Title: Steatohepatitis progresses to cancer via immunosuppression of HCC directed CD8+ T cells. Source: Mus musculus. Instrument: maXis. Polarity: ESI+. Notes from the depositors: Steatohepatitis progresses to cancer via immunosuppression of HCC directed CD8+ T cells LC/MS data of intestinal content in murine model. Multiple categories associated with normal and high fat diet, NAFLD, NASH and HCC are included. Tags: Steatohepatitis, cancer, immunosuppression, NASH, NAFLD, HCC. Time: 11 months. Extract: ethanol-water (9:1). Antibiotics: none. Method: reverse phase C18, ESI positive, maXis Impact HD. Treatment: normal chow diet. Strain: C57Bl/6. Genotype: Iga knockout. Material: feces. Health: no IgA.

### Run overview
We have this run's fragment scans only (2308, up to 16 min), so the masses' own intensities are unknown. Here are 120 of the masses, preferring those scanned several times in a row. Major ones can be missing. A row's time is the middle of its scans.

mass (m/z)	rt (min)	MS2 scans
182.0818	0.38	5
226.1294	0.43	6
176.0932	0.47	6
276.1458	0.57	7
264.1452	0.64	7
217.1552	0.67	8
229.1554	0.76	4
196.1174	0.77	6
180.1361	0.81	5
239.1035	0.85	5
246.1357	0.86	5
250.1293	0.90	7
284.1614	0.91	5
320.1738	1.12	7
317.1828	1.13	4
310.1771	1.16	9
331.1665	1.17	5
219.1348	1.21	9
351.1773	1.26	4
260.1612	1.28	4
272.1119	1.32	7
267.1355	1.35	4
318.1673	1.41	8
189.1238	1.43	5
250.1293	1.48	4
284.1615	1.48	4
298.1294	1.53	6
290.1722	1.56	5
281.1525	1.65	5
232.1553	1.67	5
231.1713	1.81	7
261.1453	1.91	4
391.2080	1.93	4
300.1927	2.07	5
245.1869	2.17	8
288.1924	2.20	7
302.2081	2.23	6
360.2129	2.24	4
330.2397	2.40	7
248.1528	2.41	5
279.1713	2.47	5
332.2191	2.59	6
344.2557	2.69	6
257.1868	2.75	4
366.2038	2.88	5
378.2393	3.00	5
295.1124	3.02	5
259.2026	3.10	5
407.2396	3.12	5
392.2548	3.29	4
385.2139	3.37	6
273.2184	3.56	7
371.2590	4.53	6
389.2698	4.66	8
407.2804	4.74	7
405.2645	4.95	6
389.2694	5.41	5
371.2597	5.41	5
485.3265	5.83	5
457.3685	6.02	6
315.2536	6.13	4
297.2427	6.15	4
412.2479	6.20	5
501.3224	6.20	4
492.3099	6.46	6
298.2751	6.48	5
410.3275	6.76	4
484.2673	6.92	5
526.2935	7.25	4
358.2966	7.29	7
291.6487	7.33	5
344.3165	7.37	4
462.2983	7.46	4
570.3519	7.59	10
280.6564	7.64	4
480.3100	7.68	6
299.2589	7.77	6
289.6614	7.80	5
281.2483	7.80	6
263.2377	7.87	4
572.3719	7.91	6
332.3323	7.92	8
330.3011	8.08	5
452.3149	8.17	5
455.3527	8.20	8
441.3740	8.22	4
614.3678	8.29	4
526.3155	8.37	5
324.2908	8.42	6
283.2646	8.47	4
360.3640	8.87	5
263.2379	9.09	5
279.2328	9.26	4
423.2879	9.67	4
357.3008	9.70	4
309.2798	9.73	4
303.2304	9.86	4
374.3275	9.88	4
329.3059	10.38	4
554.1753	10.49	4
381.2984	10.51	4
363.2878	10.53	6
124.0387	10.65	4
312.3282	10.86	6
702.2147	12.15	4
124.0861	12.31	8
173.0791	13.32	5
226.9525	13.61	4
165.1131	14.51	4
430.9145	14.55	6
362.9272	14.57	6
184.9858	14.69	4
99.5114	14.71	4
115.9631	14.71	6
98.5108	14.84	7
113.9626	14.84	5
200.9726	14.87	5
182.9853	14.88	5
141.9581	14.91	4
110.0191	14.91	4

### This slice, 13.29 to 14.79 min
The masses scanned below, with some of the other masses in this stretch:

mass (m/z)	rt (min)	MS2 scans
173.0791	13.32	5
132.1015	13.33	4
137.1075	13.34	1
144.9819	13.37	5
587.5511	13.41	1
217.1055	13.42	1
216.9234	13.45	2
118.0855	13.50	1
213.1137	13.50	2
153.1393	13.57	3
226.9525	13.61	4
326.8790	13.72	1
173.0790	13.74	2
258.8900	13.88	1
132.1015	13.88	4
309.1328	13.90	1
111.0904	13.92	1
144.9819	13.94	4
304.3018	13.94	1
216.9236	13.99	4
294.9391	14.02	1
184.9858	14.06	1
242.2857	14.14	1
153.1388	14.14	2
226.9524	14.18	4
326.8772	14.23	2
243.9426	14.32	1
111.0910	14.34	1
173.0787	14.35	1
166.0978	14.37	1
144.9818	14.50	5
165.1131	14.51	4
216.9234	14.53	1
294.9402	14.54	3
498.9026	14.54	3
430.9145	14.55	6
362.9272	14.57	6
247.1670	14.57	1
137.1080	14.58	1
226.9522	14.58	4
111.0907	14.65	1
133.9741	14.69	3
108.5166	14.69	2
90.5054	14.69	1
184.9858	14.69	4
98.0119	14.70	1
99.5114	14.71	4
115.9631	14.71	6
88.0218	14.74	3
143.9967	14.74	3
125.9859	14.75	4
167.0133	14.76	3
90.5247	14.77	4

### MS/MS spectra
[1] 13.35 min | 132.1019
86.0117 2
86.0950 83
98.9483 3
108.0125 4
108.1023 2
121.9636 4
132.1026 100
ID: The ion is C6H14NO2+.

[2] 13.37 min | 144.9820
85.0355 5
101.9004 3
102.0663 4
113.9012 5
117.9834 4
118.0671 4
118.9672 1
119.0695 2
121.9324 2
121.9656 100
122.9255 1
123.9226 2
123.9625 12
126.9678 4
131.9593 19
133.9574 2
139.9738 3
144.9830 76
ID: Likely inorganic or metal-containing ion. Confidence 0.80.

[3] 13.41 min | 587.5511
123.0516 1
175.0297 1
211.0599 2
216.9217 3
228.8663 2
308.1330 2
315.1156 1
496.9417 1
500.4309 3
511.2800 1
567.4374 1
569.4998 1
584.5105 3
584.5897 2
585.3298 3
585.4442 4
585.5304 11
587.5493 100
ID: The ion is C36H72N2NaO2+. This ion alone may not settle the call.

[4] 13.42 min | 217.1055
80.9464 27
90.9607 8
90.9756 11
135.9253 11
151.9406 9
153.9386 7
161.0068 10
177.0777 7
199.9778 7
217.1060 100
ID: Likely inorganic or metal-containing ion. Confidence 0.80.

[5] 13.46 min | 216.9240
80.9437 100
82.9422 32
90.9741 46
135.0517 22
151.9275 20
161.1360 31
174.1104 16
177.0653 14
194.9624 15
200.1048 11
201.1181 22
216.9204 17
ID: Probably not a sample metabolite as such: salt cluster ion, C2O2ClF3Na3+. Confidence 0.97.

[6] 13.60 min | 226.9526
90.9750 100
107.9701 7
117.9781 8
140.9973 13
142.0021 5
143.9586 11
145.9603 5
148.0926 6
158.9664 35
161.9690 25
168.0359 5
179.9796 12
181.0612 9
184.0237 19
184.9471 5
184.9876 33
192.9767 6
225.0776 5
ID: Likely salt cluster ion. This scan alone may not settle the call. Confidence 0.77.

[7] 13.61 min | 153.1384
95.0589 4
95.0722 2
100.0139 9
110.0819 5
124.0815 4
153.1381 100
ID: Ion formula probably C9H17N2+. This scan alone may not settle the call.

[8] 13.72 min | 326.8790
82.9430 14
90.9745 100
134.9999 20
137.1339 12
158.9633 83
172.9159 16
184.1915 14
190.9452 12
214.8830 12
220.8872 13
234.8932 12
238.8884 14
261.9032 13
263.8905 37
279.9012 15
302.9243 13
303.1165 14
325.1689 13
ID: Likely inorganic or metal-containing ion. Confidence 0.65.

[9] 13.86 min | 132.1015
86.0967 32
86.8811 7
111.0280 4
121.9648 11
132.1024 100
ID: Ion formula probably C6H14NO2+. Confidence 0.54.
Peak assignments:
  86.0967 C5H12N+ loss of CH2O2
  132.1024 C6H14NO2+ precursor
Candidates for C6H13NO2 [M+H]+, with the chance of each:
  11% Isoleucine, CCC(C)C(N)C(=O)O
  89% other

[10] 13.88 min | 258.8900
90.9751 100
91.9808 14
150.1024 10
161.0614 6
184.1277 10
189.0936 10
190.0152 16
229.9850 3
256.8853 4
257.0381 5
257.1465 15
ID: Probably not a sample metabolite as such: salt cluster ion, CH5O4Cl2Na3K+. This scan alone may not settle the call. Confidence 0.94.

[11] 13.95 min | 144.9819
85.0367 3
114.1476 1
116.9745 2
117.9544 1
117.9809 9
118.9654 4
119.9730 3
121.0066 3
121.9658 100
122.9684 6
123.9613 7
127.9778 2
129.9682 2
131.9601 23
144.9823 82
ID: Likely inorganic or metal-containing ion. Confidence 0.80.

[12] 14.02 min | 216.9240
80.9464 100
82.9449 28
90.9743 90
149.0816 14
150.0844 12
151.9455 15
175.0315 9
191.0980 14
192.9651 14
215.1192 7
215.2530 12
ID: Probably not a sample metabolite as such: salt cluster ion, C2O2ClF3Na3+. This scan alone may not settle the call. Confidence 0.95.

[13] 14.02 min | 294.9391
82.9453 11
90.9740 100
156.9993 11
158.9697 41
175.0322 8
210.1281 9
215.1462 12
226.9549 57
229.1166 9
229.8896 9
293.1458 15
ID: Likely salt cluster ion. This scan alone may not settle the call. Confidence 0.94.

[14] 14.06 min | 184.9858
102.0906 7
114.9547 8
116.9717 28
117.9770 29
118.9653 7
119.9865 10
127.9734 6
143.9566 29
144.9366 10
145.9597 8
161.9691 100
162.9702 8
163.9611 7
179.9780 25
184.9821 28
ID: Likely inorganic or metal-containing ion. Confidence 0.80.

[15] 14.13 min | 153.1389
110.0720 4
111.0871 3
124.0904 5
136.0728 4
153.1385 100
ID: Ion formula probably C9H17N2+.

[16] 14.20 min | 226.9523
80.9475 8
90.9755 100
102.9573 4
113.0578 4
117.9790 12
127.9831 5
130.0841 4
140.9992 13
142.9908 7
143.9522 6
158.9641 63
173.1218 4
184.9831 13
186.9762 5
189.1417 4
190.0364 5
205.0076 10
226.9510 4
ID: Likely salt cluster ion. Confidence 0.80.

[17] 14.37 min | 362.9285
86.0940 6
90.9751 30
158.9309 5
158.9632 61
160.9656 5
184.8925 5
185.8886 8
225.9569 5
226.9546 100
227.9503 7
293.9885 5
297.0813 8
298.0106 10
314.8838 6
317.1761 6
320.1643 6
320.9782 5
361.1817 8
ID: Likely salt cluster ion. Confidence 0.65.

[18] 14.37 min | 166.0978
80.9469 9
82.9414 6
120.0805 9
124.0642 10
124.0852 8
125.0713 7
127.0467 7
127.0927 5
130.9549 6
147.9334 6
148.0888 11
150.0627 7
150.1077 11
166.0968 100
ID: Ion formula probably C8H12N3O+. This scan alone may not settle the call.

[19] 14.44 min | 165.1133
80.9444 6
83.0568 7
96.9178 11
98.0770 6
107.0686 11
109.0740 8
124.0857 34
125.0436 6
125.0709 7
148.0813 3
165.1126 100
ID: Ion formula probably C8H13N4+. This scan alone may not settle the call.

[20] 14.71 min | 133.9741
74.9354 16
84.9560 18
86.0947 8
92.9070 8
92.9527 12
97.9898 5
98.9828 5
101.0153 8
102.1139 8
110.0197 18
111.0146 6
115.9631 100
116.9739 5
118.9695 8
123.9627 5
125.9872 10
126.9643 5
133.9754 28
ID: Likely inorganic or metal-containing ion. Confidence 0.80.

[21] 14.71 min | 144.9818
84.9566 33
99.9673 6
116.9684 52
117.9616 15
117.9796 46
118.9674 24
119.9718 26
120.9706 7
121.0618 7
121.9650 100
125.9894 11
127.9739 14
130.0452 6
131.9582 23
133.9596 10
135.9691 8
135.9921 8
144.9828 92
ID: Likely inorganic or metal-containing ion. Confidence 0.80.

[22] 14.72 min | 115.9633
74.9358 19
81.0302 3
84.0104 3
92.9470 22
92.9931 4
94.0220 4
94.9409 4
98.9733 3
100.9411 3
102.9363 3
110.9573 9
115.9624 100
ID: Likely inorganic or metal-containing ion. Confidence 0.80.

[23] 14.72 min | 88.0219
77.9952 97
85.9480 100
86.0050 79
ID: Ion formula probably C3H6NS+.

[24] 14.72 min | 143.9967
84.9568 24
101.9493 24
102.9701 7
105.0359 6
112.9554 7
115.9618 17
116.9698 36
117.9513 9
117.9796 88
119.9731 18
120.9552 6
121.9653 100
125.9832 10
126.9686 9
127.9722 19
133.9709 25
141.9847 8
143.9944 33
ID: Likely inorganic or metal-containing ion. Confidence 0.80.

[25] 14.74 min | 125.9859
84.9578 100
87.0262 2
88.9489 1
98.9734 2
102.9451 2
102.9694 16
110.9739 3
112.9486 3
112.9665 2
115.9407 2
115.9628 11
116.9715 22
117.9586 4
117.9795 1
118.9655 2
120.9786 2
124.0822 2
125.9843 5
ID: Likely inorganic or metal-containing ion. Confidence 0.80.

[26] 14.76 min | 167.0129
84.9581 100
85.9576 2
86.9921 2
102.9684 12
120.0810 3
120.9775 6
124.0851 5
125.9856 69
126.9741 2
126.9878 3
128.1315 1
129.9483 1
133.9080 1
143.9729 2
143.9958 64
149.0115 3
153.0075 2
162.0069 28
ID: Likely inorganic or metal-containing ion. Confidence 0.80.

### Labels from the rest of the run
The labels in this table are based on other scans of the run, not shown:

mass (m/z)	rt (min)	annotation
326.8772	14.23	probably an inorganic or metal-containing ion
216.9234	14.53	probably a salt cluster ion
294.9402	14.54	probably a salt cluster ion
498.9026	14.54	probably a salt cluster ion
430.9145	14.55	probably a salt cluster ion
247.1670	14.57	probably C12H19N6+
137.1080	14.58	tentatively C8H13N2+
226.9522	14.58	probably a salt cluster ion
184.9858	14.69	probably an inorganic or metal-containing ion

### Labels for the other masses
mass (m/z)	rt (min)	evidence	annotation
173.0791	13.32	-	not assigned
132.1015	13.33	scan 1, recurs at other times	probably C6H14NO2+ (perhaps background, or a peak's tail)
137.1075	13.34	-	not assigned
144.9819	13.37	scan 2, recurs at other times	probably an inorganic or metal-containing ion (perhaps background, or a peak's tail)
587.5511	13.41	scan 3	probably C36H72N2NaO2+
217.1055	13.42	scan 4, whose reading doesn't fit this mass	not assigned
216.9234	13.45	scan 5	probably a salt cluster ion
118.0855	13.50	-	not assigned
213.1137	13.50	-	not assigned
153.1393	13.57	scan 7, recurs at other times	tentatively C9H17N2+ (perhaps background, or a peak's tail)
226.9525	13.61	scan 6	probably a salt cluster ion
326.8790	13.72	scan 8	probably an inorganic or metal-containing ion
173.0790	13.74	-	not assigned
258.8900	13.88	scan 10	probably a salt cluster ion
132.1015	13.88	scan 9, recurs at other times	tentatively C6H14NO2+ (perhaps background, or a peak's tail)
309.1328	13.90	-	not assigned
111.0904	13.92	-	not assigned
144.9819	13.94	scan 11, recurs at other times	probably an inorganic or metal-containing ion (perhaps background, or a peak's tail)
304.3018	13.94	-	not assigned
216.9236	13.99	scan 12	probably a salt cluster ion
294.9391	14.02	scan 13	probably a salt cluster ion
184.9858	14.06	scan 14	probably an inorganic or metal-containing ion
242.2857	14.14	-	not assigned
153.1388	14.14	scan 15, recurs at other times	tentatively C9H17N2+ (perhaps background, or a peak's tail)
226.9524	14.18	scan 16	probably a salt cluster ion
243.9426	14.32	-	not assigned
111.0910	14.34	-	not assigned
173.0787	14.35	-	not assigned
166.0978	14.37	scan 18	tentatively C8H12N3O+
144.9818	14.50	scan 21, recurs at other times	probably an inorganic or metal-containing ion (perhaps background, or a peak's tail)
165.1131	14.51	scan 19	tentatively C8H13N4+
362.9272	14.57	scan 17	probably a salt cluster ion
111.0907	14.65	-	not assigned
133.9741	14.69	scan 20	probably an inorganic or metal-containing ion
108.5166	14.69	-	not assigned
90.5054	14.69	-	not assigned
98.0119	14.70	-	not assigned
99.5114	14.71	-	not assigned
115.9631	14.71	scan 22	probably an inorganic or metal-containing ion
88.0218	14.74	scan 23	tentatively C3H6NS+
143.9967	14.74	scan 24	probably an inorganic or metal-containing ion
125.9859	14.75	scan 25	probably an inorganic or metal-containing ion
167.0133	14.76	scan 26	probably an inorganic or metal-containing ion
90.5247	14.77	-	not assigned